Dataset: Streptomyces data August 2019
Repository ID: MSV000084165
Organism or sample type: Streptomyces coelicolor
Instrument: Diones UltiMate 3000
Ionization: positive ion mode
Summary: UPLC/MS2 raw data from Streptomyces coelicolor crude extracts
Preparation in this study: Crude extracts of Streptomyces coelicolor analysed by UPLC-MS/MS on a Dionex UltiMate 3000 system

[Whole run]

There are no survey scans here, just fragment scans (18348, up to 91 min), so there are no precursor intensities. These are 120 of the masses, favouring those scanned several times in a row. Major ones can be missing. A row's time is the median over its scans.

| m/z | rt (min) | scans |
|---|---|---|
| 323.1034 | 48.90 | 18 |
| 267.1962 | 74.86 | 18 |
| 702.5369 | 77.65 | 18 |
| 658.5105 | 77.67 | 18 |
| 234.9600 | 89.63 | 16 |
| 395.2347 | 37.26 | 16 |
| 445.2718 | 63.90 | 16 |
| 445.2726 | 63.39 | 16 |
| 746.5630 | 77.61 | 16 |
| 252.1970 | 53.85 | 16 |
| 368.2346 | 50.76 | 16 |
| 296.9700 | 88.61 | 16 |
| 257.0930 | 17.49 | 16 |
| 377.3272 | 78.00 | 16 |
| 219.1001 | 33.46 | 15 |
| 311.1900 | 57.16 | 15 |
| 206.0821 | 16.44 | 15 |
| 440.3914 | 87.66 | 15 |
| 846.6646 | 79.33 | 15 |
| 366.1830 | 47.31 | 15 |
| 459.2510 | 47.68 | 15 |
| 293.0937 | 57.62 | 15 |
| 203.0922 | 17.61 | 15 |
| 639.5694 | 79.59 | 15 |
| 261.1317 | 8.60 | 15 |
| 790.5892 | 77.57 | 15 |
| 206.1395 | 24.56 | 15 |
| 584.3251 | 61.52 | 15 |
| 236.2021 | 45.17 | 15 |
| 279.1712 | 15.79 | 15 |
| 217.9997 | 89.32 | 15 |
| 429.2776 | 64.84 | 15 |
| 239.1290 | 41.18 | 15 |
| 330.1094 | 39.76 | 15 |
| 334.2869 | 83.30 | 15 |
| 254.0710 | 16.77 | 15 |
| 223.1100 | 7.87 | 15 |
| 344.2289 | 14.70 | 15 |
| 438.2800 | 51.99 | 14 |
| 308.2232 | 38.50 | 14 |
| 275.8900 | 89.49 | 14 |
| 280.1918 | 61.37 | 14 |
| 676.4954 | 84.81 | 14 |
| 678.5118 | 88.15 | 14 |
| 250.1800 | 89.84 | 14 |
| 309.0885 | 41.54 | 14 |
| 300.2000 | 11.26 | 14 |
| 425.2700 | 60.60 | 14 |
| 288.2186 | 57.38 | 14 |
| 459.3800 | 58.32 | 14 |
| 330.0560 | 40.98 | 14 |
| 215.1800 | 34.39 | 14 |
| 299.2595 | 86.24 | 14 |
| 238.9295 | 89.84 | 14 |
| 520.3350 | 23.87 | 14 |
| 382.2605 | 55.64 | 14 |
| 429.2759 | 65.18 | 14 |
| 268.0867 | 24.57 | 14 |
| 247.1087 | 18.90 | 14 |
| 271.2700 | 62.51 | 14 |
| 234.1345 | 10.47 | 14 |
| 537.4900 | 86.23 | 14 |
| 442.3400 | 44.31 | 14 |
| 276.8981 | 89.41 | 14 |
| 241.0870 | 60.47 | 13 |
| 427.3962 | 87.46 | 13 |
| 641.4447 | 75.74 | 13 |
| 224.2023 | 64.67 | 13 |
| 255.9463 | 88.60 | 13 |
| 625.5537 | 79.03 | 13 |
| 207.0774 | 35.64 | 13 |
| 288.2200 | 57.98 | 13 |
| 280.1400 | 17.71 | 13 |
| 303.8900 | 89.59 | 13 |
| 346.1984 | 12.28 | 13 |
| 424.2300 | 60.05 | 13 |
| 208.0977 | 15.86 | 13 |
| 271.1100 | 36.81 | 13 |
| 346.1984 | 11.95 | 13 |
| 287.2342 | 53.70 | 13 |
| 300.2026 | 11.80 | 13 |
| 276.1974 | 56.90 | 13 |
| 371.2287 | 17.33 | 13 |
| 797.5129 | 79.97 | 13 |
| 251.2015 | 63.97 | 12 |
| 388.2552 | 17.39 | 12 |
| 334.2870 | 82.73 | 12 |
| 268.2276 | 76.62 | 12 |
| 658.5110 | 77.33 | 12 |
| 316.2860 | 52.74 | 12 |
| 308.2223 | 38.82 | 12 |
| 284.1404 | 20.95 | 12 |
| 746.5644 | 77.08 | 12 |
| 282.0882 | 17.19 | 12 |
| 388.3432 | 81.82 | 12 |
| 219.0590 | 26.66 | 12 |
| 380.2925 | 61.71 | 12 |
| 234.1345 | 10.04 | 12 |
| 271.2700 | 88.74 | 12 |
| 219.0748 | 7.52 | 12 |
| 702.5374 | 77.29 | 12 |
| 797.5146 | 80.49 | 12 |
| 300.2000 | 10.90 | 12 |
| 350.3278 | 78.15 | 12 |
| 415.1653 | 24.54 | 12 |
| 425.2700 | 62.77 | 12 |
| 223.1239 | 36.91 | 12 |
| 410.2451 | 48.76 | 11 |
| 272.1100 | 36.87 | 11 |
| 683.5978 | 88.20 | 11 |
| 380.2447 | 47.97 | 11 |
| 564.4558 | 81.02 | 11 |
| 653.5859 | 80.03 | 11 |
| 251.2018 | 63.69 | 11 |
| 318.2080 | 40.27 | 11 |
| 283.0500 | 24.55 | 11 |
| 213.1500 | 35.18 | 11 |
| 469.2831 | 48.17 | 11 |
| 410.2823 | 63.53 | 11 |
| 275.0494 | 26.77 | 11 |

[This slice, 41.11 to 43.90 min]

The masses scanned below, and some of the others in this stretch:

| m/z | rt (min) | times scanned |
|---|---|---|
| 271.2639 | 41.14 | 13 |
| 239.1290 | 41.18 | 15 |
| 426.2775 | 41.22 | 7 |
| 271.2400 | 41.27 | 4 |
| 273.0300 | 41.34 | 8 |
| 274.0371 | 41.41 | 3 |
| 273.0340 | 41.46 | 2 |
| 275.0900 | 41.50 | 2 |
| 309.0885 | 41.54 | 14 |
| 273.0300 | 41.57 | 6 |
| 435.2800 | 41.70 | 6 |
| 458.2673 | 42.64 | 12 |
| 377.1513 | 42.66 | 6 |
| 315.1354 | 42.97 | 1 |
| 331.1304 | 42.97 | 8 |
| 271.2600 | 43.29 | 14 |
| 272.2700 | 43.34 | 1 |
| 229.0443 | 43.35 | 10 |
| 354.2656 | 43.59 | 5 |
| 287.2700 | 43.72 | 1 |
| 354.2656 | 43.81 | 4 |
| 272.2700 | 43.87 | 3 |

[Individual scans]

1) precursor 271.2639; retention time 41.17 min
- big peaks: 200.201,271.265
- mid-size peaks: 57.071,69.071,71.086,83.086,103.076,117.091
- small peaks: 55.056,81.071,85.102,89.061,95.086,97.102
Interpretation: Likely formula C17H34O2 ([M+H]+, ion C17H35O2+).

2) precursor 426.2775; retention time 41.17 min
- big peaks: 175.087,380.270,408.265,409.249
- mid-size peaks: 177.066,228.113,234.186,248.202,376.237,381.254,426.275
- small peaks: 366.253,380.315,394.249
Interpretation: Best ion formula, uncertain: C25H36N3O3+. A better scan would help confirm this.

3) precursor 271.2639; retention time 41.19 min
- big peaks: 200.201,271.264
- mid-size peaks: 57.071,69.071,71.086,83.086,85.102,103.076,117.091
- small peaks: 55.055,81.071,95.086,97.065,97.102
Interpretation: Likely formula C17H34O2 ([M+H]+, ion C17H35O2+).

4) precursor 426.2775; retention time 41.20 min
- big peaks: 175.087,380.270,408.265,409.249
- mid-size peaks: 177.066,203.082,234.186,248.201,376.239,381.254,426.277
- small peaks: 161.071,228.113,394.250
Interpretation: Ion formula C25H36N3O3+; adduct and structure open.

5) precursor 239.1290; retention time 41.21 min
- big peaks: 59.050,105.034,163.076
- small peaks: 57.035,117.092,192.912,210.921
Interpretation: Likely formula C13H18O4 ([M+H]+, ion C13H19O4+).
Peak assignments: 59.050 C3H7O+; 105.034 C7H5O+; 163.076 C10H11O2+ (C3H8O2 lost)
Chance of each structure for C13H18O4 [M+H]+: 14% 2-[2-(2-methoxyethoxy)ethoxy]-1-phenylethanone, COCCOCCOCC(=O)c1ccccc1; 9% 1-(2-hydroxypropoxy)propan-2-yl benzoate, CC(O)COCC(C)OC(=O)c1ccccc1; 77% something else

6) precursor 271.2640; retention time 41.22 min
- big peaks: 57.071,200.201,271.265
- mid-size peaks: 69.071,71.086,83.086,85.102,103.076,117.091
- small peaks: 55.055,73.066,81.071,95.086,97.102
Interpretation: Likely formula C17H34O2 ([M+H]+, ion C17H35O2+).
Peak assignments: 55.055 C4H7+; 57.071 C4H9+; 69.071 C5H9+; 71.086 C5H11+; 73.066 C4H9O+; 81.071 C6H9+; 83.086 C6H11+; 85.102 C6H13+; 95.086 C7H11+; 97.102 C7H13+; 103.076 C5H11O2+; 117.091 C6H13O2+; 271.265 C17H35O2+ (precursor)

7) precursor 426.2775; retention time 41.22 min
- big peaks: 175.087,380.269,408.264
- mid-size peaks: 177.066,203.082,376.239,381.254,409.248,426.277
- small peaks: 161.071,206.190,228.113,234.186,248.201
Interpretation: Best ion formula, uncertain: C25H36N3O3+. A better scan would help confirm this.

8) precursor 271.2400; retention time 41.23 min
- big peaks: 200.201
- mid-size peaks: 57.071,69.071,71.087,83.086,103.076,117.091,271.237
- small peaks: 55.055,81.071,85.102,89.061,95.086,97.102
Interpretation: Fragments with one fitting formula: 117.091 C6H13O2+, 103.076 C5H11O2+, 97.102 C7H13+, 95.086 C7H11+, 85.102 C6H13+, 83.086 C6H11+, 71.087 C5H11+, 69.071 C5H9+. No formula scored well. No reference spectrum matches.

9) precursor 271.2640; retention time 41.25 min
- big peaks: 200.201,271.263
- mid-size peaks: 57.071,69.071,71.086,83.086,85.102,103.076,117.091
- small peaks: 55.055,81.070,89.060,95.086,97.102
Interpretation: Fragments with one fitting formula: 117.091 C6H13O2+, 103.076 C5H11O2+, 97.102 C7H13+, 85.102 C6H13+, 83.086 C6H11+, 71.086 C5H11+, 69.071 C5H9+, 55.055 C4H7+. No formula scored well. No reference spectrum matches.

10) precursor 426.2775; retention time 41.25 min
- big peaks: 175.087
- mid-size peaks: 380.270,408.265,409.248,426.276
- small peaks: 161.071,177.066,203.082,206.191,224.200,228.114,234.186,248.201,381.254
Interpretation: Best ion formula, uncertain: C25H36N3O3+. A better scan would help confirm this.

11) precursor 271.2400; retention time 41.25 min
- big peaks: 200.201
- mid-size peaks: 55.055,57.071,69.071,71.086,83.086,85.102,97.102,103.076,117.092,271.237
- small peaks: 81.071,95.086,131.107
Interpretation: Fragments with one fitting formula: 117.092 C6H13O2+, 103.076 C5H11O2+, 97.102 C7H13+, 95.086 C7H11+, 85.102 C6H13+, 83.086 C6H11+, 81.071 C6H9+, 71.086 C5H11+, 69.071 C5H9+. No formula scored well. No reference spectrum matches.

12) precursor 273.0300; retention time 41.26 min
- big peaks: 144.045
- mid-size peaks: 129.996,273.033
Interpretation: Formula candidates: C8H9N4O5S+ 0.83. If right, neutral C8H8N4O5S, [M+H]+. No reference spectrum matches.

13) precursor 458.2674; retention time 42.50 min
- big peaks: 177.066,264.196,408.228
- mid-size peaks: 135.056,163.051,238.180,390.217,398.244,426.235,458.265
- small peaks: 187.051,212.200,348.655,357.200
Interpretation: Best ion formula, uncertain: C25H36N3O5+. Another ion of the same compound would help confirm this.

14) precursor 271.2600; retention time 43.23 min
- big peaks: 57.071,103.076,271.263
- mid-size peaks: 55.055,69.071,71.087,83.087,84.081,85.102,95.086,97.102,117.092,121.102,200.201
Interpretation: Fragments with one fitting formula: 71.087 C5H11+, 69.071 C5H9+. No formula scored well. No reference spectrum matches.

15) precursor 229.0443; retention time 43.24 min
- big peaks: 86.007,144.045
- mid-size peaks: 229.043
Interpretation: [M+H]+ of C12H8N2OS; best candidate, uncertain: Indothiazinone, O=C(c1nccs1)c1c[nH]c2ccccc12. Class: Indoles and derivatives.
Peak assignments: 86.007 C3H4NS+; 144.045 C9H6NO+ (C3H3NS lost); 229.043 C12H9N2OS+ (precursor)
Chance of each structure for C12H8N2OS [M+H]+: 54% Indothiazinone, O=C(c1nccs1)c1c[nH]c2ccccc12; 46% something else

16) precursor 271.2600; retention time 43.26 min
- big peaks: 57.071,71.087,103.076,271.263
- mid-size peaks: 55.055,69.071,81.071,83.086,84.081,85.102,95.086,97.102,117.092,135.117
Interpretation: Fragments with one fitting formula: 71.087 C5H11+, 69.071 C5H9+. No formula scored well. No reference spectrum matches.

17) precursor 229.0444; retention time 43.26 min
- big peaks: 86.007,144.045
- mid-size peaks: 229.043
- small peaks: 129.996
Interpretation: [M+H]+ of C12H8N2OS; best candidate, uncertain: Indothiazinone, O=C(c1nccs1)c1c[nH]c2ccccc12. Class: Indoles and derivatives.
Peak assignments: 86.007 C3H4NS+; 144.045 C9H6NO+ (C3H3NS lost); 229.043 C12H9N2OS+ (precursor)
Chance of each structure for C12H8N2OS [M+H]+: 54% Indothiazinone, O=C(c1nccs1)c1c[nH]c2ccccc12; 46% something else

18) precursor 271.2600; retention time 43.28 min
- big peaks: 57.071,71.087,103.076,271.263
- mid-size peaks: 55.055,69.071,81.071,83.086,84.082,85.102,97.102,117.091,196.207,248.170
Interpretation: Fragments with one fitting formula: 71.087 C5H11+, 69.071 C5H9+. No formula scored well. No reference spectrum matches.

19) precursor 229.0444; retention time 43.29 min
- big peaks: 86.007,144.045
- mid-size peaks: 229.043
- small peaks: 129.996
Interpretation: [M+H]+ of C12H8N2OS; best candidate, uncertain: Indothiazinone, O=C(c1nccs1)c1c[nH]c2ccccc12. Class: Indoles and derivatives.
Peak assignments: 86.007 C3H4NS+; 144.045 C9H6NO+ (C3H3NS lost); 229.043 C12H9N2OS+ (precursor)
Chance of each structure for C12H8N2OS [M+H]+: 54% Indothiazinone, O=C(c1nccs1)c1c[nH]c2ccccc12; 46% something else

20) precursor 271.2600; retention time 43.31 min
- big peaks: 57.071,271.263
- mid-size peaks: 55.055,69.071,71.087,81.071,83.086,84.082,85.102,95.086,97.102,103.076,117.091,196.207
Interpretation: Fragments with one fitting formula: 71.087 C5H11+, 69.071 C5H9+. No formula scored well. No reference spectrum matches.

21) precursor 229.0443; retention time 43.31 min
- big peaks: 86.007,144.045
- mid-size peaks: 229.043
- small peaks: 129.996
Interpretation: Likely formula C12H8N2OS ([M+H]+, ion C12H9N2OS+).
Peak assignments: 86.007 C3H4NS+; 144.045 C9H6NO+ (C3H3NS lost); 229.043 C12H9N2OS+ (precursor)
Chance of each structure for C12H8N2OS [M+H]+: 39% Indothiazinone, O=C(c1nccs1)c1c[nH]c2ccccc12; 13% 2-(1-benzofuran-3-yl)-1H-pyrimidine-6-thione, S=c1ccnc(-c2coc3ccccc23)[nH]1; 48% something else

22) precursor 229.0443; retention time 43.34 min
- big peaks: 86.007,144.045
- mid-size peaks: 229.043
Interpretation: Likely formula C12H8N2OS ([M+H]+, ion C12H9N2OS+).
Peak assignments: 86.007 C3H4NS+; 144.045 C9H6NO+ (C3H3NS lost); 229.043 C12H9N2OS+ (precursor)
Chance of each structure for C12H8N2OS [M+H]+: 41% Indothiazinone, O=C(c1nccs1)c1c[nH]c2ccccc12; 13% 2-(1-benzofuran-3-yl)-1H-pyrimidine-6-thione, S=c1ccnc(-c2coc3ccccc23)[nH]1; 46% something else

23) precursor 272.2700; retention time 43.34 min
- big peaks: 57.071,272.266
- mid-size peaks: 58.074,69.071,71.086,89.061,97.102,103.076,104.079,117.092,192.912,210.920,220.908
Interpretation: Fragments with one fitting formula: 97.102 C7H13+, 71.086 C5H11+, 69.071 C5H9+. No formula scored well. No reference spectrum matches.

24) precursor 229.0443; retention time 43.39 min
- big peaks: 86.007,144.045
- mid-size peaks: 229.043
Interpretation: [M+H]+ of C12H8N2OS; best candidate, uncertain: Indothiazinone, O=C(c1nccs1)c1c[nH]c2ccccc12. Class: Indoles and derivatives.
Peak assignments: 86.007 C3H4NS+; 144.045 C9H6NO+ (C3H3NS lost); 229.043 C12H9N2OS+ (precursor)
Chance of each structure for C12H8N2OS [M+H]+: 54% Indothiazinone, O=C(c1nccs1)c1c[nH]c2ccccc12; 46% something else

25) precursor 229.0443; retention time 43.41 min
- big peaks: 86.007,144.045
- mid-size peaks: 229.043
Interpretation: Likely formula C12H8N2OS ([M+H]+, ion C12H9N2OS+).
Peak assignments: 86.007 C3H4NS+; 144.045 C9H6NO+ (C3H3NS lost); 229.043 C12H9N2OS+ (precursor)
Chance of each structure for C12H8N2OS [M+H]+: 41% Indothiazinone, O=C(c1nccs1)c1c[nH]c2ccccc12; 13% 2-(1-benzofuran-3-yl)-1H-pyrimidine-6-thione, S=c1ccnc(-c2coc3ccccc23)[nH]1; 46% something else

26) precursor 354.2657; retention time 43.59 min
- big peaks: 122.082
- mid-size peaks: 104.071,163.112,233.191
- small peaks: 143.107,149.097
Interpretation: Ion formula C20H36NO4+; adduct and structure open.
Peak assignments: 104.071 C4H10NO2+; 122.082 C4H12NO3+; 163.112 C11H15O+; 233.191 C16H25O+

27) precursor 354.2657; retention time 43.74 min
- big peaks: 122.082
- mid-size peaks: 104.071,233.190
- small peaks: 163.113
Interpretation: Ion formula C20H36NO4+; adduct and structure open.
Peak assignments: 104.071 C4H10NO2+; 122.082 C4H12NO3+; 163.113 C11H15O+; 233.190 C16H25O+

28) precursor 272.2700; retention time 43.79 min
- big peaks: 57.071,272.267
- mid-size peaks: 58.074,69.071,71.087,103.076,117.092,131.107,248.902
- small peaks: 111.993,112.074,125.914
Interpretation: No formula scored well. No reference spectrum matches.

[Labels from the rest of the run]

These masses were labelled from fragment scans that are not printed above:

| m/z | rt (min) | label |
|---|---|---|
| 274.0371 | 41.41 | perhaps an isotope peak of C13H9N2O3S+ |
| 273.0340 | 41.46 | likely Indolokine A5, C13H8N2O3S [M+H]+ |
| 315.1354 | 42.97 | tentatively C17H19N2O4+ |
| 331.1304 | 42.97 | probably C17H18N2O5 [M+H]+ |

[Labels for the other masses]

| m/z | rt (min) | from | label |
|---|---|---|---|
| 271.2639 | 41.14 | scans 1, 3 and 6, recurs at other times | probably C17H34O2 [M+H]+ (perhaps background, or a peak's tail) |
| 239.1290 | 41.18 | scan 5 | probably C13H18O4 [M+H]+ |
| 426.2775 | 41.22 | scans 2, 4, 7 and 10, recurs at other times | tentatively C25H36N3O3+ (perhaps background, or a peak's tail) |
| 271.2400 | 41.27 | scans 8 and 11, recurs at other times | unassigned (perhaps background, or a peak's tail) |
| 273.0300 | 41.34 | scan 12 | unassigned |
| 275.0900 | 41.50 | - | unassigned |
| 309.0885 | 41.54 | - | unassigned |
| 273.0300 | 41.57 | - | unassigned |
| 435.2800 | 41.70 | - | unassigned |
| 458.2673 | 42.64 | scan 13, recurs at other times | tentatively C25H36N3O5+ (perhaps background, or a peak's tail) |
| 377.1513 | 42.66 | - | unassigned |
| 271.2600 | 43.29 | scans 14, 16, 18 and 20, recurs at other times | unassigned (perhaps background, or a peak's tail) |
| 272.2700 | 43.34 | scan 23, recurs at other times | unassigned (perhaps background, or a peak's tail) |
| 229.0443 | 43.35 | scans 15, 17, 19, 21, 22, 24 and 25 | tentatively Indothiazinone, C12H8N2OS [M+H]+ |
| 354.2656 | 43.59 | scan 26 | C20H36NO4+ |
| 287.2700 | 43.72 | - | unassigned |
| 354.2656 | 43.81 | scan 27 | C20H36NO4+ |
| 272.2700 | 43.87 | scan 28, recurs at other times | unassigned (perhaps background, or a peak's tail) |